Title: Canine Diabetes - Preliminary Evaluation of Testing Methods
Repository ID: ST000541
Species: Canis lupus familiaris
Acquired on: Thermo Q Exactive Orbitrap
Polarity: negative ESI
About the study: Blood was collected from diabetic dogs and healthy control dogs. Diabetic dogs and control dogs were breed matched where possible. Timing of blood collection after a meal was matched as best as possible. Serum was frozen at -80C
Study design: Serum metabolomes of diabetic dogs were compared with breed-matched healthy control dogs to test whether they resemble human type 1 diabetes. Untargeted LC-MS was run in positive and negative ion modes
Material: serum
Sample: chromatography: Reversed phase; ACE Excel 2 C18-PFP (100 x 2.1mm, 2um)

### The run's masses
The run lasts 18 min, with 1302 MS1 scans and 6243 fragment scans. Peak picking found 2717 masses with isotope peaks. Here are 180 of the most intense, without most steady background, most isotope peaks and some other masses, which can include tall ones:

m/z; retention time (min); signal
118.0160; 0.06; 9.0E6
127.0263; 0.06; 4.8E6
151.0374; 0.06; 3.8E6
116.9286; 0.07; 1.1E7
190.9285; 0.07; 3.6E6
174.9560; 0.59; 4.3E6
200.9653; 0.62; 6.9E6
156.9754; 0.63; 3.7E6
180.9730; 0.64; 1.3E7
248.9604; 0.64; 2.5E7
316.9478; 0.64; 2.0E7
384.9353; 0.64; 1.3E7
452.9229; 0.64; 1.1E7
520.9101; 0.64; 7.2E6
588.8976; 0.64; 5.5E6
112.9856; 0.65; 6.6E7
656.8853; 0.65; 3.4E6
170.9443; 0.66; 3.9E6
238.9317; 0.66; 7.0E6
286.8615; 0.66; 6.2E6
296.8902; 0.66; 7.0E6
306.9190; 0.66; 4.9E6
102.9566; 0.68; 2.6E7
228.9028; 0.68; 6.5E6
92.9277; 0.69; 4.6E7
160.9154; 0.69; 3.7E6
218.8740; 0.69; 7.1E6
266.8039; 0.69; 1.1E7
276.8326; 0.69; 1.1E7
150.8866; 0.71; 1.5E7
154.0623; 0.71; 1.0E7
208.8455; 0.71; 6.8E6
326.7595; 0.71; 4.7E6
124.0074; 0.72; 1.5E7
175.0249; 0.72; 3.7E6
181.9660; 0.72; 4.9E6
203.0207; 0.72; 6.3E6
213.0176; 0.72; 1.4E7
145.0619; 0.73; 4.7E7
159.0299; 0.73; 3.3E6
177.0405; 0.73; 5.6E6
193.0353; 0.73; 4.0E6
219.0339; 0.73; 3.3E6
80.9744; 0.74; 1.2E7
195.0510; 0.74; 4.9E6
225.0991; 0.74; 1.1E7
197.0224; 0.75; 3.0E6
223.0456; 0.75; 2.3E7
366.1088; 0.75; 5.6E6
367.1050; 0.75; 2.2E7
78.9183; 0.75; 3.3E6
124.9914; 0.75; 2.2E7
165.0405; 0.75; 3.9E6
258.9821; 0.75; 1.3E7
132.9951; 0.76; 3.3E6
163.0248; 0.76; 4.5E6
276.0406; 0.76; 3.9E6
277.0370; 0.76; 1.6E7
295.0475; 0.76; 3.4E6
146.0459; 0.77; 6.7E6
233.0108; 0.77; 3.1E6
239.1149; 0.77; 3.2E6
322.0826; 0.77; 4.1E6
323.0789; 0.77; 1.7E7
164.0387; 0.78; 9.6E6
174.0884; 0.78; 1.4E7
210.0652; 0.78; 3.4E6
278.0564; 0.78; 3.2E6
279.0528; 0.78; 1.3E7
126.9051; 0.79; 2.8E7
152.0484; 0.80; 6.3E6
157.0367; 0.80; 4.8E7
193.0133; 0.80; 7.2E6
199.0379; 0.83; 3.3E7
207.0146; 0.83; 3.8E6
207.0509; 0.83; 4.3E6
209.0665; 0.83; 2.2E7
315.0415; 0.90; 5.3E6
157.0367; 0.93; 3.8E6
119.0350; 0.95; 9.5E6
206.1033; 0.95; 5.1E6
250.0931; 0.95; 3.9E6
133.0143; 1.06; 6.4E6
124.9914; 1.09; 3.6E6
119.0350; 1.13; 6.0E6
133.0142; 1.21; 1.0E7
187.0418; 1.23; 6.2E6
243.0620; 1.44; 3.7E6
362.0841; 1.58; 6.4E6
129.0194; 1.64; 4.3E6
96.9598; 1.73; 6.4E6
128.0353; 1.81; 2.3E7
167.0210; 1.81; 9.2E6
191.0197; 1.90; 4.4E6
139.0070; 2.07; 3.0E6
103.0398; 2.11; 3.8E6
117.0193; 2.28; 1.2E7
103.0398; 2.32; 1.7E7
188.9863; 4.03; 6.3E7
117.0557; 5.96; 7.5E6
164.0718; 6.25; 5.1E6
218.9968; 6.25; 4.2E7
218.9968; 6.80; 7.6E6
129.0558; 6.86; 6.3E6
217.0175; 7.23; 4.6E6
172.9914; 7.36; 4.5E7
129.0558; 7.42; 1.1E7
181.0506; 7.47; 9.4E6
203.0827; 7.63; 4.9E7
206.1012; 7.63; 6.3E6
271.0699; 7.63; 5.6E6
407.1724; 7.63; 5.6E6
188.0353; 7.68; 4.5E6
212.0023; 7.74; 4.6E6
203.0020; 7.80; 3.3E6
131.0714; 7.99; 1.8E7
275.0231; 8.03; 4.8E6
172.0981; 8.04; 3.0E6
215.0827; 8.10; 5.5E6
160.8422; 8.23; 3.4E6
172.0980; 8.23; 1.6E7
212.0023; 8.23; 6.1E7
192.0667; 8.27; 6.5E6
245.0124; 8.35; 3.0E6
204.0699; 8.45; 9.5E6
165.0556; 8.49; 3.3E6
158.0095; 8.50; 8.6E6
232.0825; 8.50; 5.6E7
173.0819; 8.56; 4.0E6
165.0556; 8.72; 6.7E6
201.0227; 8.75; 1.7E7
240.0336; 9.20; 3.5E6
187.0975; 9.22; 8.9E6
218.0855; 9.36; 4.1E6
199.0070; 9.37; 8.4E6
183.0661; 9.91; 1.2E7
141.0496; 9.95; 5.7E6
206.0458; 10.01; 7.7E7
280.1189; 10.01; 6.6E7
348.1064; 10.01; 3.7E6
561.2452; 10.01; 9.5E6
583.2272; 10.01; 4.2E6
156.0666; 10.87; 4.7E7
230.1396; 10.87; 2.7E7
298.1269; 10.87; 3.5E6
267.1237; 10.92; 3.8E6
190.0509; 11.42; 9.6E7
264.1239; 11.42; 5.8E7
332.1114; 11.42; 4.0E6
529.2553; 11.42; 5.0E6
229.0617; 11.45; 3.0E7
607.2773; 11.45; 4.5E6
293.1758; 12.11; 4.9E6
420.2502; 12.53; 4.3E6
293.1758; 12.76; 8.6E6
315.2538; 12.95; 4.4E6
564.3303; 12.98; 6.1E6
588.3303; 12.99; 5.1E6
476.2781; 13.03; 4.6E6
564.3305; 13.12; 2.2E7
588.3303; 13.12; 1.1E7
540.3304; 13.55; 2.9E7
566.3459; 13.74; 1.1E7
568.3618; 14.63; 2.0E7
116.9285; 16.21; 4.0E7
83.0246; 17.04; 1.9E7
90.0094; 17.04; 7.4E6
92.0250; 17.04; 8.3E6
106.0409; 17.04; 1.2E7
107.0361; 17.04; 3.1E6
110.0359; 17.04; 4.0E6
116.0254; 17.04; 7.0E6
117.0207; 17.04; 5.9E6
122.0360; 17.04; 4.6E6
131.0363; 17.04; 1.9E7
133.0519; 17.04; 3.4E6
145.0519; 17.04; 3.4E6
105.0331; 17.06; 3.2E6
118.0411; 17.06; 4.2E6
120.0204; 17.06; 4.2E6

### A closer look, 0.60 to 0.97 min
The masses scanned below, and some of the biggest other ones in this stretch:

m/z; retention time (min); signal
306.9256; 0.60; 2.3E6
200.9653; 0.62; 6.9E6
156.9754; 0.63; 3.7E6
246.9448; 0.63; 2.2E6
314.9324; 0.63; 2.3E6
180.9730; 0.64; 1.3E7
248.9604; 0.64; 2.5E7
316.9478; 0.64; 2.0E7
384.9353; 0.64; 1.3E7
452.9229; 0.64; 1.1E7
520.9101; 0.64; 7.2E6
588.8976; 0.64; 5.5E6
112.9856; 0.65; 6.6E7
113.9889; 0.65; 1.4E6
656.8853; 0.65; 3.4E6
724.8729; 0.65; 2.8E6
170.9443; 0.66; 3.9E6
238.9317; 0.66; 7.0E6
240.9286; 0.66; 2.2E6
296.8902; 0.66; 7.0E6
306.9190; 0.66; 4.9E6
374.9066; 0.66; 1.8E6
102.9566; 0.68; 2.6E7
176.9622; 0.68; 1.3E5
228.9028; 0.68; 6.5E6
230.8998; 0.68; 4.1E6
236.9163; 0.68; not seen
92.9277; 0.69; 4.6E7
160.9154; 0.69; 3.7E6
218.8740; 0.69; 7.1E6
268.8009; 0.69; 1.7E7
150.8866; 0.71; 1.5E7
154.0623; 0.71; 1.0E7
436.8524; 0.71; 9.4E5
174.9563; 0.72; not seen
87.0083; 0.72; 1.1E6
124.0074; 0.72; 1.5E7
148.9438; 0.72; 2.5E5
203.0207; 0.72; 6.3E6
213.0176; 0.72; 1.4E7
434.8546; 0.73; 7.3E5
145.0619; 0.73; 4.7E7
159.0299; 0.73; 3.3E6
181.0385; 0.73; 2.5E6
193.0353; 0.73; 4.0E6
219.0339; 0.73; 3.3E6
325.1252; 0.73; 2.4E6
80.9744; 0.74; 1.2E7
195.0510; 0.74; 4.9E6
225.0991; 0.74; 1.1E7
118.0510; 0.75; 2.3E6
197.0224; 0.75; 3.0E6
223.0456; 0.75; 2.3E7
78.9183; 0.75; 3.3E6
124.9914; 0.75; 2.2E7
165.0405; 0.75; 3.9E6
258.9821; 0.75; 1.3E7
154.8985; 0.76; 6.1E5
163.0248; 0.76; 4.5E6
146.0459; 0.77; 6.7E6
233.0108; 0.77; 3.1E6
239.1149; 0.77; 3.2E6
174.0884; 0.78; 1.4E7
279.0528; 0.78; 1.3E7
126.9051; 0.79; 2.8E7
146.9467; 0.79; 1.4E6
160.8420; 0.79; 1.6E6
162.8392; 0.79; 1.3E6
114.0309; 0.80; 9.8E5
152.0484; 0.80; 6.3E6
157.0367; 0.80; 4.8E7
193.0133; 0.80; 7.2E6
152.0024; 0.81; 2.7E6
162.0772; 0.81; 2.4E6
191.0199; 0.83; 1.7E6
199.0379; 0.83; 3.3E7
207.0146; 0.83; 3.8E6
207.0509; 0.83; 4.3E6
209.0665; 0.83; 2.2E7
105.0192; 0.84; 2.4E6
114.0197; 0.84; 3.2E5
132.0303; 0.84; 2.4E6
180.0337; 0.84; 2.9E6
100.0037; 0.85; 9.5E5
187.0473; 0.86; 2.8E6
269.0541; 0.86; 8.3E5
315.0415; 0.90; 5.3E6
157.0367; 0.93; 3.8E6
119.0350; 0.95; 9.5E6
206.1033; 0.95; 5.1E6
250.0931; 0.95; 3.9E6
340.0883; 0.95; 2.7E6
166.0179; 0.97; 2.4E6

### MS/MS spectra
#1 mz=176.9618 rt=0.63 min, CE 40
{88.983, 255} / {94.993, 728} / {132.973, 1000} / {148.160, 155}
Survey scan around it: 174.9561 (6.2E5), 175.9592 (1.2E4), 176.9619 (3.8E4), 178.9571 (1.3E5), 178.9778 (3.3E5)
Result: Reads as inorganic or metal-containing ion. A better scan would help confirm this.

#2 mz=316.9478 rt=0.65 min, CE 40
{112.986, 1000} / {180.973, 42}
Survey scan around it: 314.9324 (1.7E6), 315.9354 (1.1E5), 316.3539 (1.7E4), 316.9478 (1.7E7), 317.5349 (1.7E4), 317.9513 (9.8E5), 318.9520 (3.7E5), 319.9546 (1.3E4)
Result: Reads as salt cluster ion (C5HO6F6Na2-).

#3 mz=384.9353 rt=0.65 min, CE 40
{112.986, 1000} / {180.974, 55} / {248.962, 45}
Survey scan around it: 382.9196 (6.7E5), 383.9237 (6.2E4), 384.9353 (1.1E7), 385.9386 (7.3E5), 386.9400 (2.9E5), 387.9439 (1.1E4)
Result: Reads as salt cluster ion (C6O6F9Na2-).

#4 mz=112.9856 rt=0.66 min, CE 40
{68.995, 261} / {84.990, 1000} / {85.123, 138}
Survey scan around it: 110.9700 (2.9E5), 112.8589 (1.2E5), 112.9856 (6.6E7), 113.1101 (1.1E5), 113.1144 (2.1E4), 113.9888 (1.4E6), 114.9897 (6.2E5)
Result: Neutral losses: CO to 84.990, CO2 to 68.995. [M-H]- of C2HF3O2, probably Trifluoroacetic acid, O=C(O)C(F)(F)F.
Chance of each structure for C2HF3O2 [M-H]-: Trifluoroacetic acid, O=C(O)C(F)(F)F, p=75% | other, p=25%

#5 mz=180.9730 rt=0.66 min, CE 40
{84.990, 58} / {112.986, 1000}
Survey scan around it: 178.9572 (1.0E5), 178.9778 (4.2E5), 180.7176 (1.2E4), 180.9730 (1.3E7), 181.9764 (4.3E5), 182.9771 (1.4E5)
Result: Appears at about the same time as scan 4, and together they fit one molecule, C2HF3O2, as [M-H]- there and [M-H+HCOONa]- here. Tentatively Trifluoroacetic acid, O=C(O)C(F)(F)F (C2HF3O2, [M-H+HCOONa]-). This ion alone may not settle the call.

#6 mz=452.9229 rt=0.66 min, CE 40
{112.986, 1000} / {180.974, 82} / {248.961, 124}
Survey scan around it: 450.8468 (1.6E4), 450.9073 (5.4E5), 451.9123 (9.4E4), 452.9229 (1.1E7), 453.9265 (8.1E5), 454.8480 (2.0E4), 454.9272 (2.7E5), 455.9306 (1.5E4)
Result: Reads as inorganic or metal-containing ion.

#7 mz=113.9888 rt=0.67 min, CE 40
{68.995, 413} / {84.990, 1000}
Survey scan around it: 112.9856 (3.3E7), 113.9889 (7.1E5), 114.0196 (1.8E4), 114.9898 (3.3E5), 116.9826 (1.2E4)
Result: Ion C2F3O2-, likely [M-H]- of C2HF3O2; structure open. What was isolated is the M+1 isotope of that ion.

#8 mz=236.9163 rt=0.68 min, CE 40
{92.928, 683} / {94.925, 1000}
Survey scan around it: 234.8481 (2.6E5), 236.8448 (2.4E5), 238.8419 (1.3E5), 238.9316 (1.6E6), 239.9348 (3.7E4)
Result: Reads as inorganic or metal-containing ion.

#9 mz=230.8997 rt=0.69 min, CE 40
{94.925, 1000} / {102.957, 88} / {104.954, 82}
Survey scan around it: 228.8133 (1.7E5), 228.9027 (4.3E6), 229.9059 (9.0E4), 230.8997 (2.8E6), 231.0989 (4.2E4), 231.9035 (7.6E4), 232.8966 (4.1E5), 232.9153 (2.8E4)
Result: Reads as inorganic or metal-containing ion.

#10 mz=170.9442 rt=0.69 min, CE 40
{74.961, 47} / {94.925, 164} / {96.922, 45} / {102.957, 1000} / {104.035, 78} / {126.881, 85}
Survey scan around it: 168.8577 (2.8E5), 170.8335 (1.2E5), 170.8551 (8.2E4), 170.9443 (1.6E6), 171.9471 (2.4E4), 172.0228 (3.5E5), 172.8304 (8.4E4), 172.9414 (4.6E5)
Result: Reads as inorganic or metal-containing ion.

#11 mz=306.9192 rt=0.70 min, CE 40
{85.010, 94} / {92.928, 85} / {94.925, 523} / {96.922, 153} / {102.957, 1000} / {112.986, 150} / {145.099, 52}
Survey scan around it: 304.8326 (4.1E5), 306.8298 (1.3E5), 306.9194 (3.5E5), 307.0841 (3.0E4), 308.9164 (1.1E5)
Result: Reads as inorganic or metal-containing ion.

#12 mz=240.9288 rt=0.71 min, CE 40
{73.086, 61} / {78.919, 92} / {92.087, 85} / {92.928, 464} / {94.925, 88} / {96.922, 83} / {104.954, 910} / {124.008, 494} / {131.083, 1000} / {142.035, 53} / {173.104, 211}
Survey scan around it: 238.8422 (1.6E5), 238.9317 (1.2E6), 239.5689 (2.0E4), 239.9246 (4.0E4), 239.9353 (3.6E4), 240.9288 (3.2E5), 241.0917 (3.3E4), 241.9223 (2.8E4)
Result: Reads as inorganic or metal-containing ion. A better scan would help confirm this.

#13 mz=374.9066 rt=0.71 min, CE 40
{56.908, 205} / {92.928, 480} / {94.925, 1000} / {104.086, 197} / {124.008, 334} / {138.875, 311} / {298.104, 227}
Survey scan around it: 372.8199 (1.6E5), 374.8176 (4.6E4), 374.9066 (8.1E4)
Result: Reads as inorganic or metal-containing ion.

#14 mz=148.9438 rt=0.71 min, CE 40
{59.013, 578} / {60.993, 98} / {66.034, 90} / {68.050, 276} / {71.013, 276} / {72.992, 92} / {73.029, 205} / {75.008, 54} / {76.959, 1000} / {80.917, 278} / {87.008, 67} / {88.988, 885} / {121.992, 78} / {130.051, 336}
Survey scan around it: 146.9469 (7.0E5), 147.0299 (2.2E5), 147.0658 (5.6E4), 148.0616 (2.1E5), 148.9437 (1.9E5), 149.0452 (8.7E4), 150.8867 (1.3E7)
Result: Formula: undetermined. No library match.

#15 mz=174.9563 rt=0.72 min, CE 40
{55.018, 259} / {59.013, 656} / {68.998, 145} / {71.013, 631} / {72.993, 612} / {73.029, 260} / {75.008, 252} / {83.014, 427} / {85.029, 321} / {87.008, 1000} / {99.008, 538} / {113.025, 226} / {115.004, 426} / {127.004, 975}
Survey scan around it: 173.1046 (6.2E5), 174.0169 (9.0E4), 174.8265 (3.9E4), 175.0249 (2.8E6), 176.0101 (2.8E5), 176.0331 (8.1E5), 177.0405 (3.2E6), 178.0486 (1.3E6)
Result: Reads as calcium adduct ion (CaC3H3O6-). A better scan would help confirm this.

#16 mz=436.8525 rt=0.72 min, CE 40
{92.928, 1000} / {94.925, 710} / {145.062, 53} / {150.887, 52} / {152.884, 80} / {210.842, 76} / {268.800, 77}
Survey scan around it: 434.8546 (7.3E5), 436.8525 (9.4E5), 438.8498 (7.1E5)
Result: Reads as inorganic or metal-containing ion.

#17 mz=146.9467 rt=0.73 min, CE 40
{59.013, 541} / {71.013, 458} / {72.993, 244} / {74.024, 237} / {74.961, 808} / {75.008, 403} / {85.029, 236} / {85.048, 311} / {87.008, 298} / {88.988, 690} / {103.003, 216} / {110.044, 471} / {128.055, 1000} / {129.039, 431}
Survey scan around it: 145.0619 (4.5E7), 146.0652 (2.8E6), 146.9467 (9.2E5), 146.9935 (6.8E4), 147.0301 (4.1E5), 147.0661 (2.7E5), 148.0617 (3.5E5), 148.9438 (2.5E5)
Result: Formula: undetermined. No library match.

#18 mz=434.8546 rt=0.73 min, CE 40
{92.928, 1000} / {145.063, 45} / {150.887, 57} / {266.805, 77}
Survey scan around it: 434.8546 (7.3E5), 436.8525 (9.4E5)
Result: Reads as inorganic or metal-containing ion.

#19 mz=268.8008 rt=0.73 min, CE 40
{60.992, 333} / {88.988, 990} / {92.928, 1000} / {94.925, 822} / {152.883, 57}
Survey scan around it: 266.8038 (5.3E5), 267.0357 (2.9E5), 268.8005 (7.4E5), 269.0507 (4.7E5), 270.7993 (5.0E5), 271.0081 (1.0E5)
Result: Reads as inorganic or metal-containing ion.

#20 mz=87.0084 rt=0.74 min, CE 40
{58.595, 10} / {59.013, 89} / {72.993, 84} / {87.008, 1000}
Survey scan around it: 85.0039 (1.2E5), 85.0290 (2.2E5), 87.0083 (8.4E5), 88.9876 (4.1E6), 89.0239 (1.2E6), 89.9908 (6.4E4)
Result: Neutral losses: CO to 59.013. Fragments: 72.993 C2HO3-, 59.013 C2H3O2-. Ion C3H3O3-, likely [M-H]- of C3H4O3; structure open.
Chance of each structure for C3H4O3 [M-H]-: Glycidic acid, O=C(O)C1CO1, p=27% | 2,3-dihydroxycyclopropan-1-one, O=C1C(O)C1O, p=6% | hydroxypyruvaldehyde, O=CC(=O)CO, p=3% | other, p=64%

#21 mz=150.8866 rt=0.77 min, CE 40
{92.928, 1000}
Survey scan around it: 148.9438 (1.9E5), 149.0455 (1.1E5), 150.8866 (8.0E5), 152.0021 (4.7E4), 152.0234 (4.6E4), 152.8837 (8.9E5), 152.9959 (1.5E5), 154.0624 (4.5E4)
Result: Reads as inorganic or metal-containing ion. A better scan would help confirm this.

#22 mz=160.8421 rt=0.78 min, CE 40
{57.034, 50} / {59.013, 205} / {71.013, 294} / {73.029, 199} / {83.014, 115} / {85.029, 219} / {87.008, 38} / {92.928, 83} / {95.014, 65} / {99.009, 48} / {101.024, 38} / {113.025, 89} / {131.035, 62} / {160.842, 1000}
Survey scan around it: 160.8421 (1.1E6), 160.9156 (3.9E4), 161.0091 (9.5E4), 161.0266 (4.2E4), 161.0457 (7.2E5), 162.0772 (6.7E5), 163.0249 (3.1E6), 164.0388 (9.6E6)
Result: Formula: undetermined. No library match.

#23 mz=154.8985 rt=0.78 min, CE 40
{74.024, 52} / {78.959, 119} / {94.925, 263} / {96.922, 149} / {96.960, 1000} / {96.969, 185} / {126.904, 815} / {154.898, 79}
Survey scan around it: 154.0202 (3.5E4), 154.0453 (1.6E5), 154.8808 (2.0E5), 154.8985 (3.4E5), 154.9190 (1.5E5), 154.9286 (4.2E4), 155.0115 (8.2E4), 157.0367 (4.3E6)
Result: Reads as inorganic or metal-containing ion. The spectrum may be mixed.

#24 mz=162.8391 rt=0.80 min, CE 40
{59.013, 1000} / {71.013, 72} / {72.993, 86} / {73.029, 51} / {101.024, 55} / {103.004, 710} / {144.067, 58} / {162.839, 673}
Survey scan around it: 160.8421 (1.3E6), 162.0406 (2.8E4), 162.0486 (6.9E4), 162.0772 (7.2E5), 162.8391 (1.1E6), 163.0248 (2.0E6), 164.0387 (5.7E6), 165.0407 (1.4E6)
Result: Formula: undetermined. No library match. The spectrum may be mixed.

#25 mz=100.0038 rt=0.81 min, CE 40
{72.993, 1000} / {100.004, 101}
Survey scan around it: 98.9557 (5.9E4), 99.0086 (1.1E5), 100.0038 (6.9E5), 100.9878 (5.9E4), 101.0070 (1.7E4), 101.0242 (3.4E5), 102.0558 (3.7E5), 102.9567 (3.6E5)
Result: Neutral losses: HCN to 72.993. Ion C3H2NO3-, likely [M-H]- of C3H3NO3; structure open. A better scan would help confirm this.
Chance of each structure for C3H3NO3 [M-H]-: 2-cyano-2-hydroxyacetic acid, N#CC(O)C(=O)O (in silico), p=11% | 4-hydroxy-2H-1,2-oxazol-5-one, O=c1o[nH]cc1O, p=3% | other, p=86%

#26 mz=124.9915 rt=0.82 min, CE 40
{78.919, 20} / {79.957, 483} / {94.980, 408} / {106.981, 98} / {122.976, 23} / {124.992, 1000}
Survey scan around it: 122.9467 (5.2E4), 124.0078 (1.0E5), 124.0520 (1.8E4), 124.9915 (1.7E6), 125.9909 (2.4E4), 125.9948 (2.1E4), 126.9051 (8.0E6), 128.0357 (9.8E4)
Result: Neutral losses: H2O to 106.981, CH2O to 94.980. [M-H]- of C2H6O4S, probably Isethionic acid, O=S(=O)(O)CCO. Likely class: Organic sulfonic acids and derivatives.
Chance of each structure for C2H6O4S [M-H]-: Isethionic acid, O=S(=O)(O)CCO, p=88% | other, p=12%

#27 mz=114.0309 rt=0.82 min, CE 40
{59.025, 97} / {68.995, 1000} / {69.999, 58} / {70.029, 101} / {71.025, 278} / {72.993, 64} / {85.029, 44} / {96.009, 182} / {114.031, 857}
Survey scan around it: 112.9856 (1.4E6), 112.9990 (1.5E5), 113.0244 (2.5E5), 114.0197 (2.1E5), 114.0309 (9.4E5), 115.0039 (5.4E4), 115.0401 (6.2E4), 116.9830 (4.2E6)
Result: Neutral losses: HNCO to 71.025. Best ion formula, uncertain: C3H4N3O2-. The call may need more than this one scan.

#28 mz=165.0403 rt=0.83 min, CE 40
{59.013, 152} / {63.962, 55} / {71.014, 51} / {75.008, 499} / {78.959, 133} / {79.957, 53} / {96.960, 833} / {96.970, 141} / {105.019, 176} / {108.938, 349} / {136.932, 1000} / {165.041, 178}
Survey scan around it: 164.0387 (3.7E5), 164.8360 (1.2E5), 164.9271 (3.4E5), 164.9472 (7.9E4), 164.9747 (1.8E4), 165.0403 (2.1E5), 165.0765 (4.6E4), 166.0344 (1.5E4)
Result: The ion is C5H9O6-. A better scan would help confirm this. Much of the strong signal is not assigned to this ion. The spectrum may be mixed.

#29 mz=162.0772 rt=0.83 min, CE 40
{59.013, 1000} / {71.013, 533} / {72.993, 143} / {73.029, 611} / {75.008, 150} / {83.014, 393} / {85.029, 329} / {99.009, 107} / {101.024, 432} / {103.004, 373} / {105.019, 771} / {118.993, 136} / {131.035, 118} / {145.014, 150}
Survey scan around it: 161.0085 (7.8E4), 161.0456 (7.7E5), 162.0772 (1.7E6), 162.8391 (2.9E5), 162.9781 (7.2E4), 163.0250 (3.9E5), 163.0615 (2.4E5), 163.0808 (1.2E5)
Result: Neutral losses: CH5N to 131.035, C3H9N to 103.004, C3H9NO2 to 71.013. Fragment formulas: 105.019 C3H5O4-, 101.024 C4H5O3-, 83.014 C4H3O2-, 73.029 C3H5O2-, 71.013 C3H3O2-, 59.013 C2H3O2-. Best ion formula, uncertain: C6H12NO4-.

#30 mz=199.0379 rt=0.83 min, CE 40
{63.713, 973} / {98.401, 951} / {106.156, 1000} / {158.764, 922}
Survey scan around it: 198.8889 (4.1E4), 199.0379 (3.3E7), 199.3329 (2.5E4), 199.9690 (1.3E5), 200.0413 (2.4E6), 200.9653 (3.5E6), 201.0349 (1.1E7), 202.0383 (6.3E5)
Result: Reads as inorganic or metal-containing ion. A better scan would help confirm this.

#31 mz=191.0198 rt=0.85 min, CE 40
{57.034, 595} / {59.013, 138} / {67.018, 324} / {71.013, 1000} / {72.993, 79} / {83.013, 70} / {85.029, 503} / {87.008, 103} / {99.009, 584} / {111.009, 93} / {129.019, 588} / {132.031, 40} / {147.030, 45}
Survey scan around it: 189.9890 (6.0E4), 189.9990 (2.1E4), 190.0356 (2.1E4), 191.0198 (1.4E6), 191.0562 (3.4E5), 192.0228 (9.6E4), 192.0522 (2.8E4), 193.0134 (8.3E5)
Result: Peaks explained: 129.019 C5H5O4-, 71.013 C3H3O2-, 57.034 C3H5O-. Tentatively Citric acid, O=C(O)CC(O)(CC(=O)O)C(=O)O (C6H8O7, [M-H]-).
Chance of each structure for C6H8O7 [M-H]-: Citric acid, O=C(O)CC(O)(CC(=O)O)C(=O)O, p=66% | Glucaro-1,4-lactone, O=C1OC(C(O)C(=O)O)C(O)C1O, p=5% | other, p=29%

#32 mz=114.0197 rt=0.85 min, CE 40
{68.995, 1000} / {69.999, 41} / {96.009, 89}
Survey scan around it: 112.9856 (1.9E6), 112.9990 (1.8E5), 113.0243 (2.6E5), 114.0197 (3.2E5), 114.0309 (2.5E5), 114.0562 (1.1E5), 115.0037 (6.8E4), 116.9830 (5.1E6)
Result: Ion C4H4NO3-, likely [M-H]- of C4H5NO3; structure open. Much of the strong signal is not assigned to this ion. The spectrum may be mixed.

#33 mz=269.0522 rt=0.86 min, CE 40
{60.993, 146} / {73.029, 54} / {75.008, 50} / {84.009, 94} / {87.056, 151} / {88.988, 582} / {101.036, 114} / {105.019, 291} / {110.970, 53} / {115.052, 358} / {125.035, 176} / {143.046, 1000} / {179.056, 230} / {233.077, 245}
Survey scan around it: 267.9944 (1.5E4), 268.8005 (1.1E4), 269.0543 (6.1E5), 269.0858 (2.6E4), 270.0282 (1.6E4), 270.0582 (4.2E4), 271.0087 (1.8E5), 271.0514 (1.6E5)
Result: Neutral losses: C6H12O6 to 88.988. The ion is C8H13O10-. A better scan would help confirm this. Much of the strong signal is not assigned to this ion.

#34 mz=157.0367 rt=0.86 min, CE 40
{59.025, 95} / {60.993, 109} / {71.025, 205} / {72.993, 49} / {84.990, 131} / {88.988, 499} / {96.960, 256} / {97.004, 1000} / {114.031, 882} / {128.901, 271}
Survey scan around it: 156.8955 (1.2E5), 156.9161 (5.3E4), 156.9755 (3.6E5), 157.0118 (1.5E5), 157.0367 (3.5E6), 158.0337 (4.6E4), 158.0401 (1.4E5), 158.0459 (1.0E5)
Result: Neutral losses: HNCO to 114.031. Tentatively Allantoin, NC(=O)NC1N=C(O)N=C1O (C4H6N4O3, [M-H]-).
Chance of each structure for C4H6N4O3 [M-H]-: Allantoin, NC(=O)NC1N=C(O)N=C1O, p=51% | 6-amino-5-nitroso-1,3-diazinane-2,4-dione, NC1NC(=O)NC(=O)C1N=O, p=4% | (5-hydroxy-2-oxo-1H-imidazol-3-yl)urea, NC(=O)Nn1cc(O)[nH]c1=O, p=3% | other, p=42%

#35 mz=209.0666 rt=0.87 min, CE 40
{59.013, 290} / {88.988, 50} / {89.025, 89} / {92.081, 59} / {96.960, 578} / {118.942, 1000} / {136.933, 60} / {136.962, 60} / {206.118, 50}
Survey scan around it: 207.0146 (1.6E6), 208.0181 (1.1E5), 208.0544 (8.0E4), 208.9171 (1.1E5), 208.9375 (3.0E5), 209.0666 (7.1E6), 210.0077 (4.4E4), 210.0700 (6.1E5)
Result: Fragment formulas: 89.025 C3H5O3-, 88.988 C2HO4-, 59.013 C2H3O2-. The ion is C7H13O7-. Much of the strong signal is not assigned to this ion.

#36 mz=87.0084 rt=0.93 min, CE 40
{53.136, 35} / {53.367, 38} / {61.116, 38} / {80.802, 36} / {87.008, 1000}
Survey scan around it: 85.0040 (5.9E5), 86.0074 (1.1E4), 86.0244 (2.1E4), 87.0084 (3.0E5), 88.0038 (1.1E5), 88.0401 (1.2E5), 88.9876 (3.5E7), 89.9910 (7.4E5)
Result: Best ion formula, uncertain: C3H3O3-. A better scan would help confirm this.

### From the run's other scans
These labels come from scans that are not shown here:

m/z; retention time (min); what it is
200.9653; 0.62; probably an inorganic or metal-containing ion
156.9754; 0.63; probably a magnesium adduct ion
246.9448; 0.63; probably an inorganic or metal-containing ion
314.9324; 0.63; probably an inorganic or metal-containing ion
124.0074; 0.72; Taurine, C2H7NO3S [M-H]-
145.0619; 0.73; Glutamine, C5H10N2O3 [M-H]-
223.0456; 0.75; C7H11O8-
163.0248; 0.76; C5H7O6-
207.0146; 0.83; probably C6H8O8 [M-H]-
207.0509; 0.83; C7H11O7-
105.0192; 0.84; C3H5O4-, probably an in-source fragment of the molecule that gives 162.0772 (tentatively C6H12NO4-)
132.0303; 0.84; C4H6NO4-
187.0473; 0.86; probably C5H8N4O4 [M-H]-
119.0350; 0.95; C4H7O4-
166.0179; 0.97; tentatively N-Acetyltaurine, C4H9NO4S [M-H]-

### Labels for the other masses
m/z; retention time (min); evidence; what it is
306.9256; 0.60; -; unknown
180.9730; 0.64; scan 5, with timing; probably [M-H+HCOONa]- of the molecule that gives 112.9856 (likely Trifluoroacetic acid), usually a lab contaminant
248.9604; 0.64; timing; probably [2M+Na-2H]- of the molecule that gives 112.9856 (likely Trifluoroacetic acid), usually a lab contaminant
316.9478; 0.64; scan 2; probably a salt cluster ion
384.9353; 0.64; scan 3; probably a salt cluster ion
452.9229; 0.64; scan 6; probably an inorganic or metal-containing ion
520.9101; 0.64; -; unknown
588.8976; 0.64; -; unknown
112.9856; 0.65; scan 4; likely Trifluoroacetic acid, C2HF3O2 [M-H]-, usually a lab contaminant
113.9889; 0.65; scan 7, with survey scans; probably an isotope peak of 112.9856
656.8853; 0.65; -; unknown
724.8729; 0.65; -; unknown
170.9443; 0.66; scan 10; probably an inorganic or metal-containing ion
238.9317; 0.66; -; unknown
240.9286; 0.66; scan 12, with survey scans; probably an isotope peak of 238.9317
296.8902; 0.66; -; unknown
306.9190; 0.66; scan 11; probably an inorganic or metal-containing ion
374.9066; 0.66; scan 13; probably an inorganic or metal-containing ion
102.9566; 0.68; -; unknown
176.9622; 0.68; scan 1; probably an inorganic or metal-containing ion
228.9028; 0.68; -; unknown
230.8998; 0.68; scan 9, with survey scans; probably an isotope peak of 228.9028
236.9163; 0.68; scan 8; probably an inorganic or metal-containing ion (not in the survey scan, so doubtful)
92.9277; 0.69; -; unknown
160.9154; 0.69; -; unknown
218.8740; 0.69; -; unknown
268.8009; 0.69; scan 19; probably an inorganic or metal-containing ion
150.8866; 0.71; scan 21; probably an inorganic or metal-containing ion
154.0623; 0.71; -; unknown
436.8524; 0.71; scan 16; probably an inorganic or metal-containing ion
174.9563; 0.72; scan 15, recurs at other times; probably a calcium adduct ion (not in the survey scan, so doubtful) (perhaps background, or a peak's tail)
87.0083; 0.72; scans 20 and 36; probably C3H4O3 [M-H]-
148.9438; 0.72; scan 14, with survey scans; probably an isotope peak of 146.9468
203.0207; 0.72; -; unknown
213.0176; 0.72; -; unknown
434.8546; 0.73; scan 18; probably an inorganic or metal-containing ion
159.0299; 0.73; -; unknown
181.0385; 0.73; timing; probably [M+Cl]- of the molecule that gives 145.0619 (Glutamine)
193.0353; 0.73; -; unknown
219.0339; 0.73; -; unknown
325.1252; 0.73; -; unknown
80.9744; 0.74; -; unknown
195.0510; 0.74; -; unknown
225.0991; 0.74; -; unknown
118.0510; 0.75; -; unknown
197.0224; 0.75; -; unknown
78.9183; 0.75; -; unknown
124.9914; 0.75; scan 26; likely Isethionic acid, C2H6O4S [M-H]-
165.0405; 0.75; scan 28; probably C5H9O6- (the spectrum may be mixed)
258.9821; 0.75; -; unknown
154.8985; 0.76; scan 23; probably an inorganic or metal-containing ion
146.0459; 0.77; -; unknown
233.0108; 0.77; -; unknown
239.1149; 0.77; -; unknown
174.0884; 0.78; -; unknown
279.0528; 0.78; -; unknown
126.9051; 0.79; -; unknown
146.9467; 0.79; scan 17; unknown
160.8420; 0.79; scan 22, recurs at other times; unknown (perhaps background, or a peak's tail)
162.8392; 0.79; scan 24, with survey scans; probably an isotope peak of 160.8420
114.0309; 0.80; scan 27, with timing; C3H4N3O2-, probably an in-source fragment of the molecule that gives 157.0367 (tentatively Allantoin)
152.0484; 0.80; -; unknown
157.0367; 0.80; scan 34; tentatively Allantoin, C4H6N4O3 [M-H]-
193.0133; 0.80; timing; probably [M+Cl]- of the molecule that gives 157.0367 (tentatively Allantoin)
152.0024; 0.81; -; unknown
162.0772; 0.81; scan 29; tentatively C6H12NO4-
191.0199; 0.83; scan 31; tentatively Citric acid, C6H8O7 [M-H]-
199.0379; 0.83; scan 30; probably an inorganic or metal-containing ion
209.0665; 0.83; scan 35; probably C7H13O7- (the spectrum may be mixed)
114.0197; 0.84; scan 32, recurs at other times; probably C4H5NO3 [M-H]- (the spectrum may be mixed) (perhaps background, or a peak's tail)
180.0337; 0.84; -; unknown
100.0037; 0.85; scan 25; probably C3H3NO3 [M-H]-
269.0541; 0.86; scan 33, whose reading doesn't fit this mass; unknown
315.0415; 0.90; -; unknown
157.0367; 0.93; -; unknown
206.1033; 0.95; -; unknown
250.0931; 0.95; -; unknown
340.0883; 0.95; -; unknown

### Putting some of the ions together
- At 0.65 min, 3 masses probably come from one molecule, likely Trifluoroacetic acid (C2HF3O2), usually a lab contaminant: 112.9856 [M-H]-, 180.9730 [M-H+HCOONa]- and 248.9604 [2M+Na-2H]-.
- At 0.73 min, 2 masses probably come from one molecule, Glutamine (C5H10N2O3): 145.0619 [M-H]- and 181.0385 [M+Cl]-.
- At 0.80 min, 3 masses probably come from one molecule, tentatively Allantoin (C4H6N4O3): 157.0367 [M-H]-, 193.0133 [M+Cl]- and 114.0309 fragment.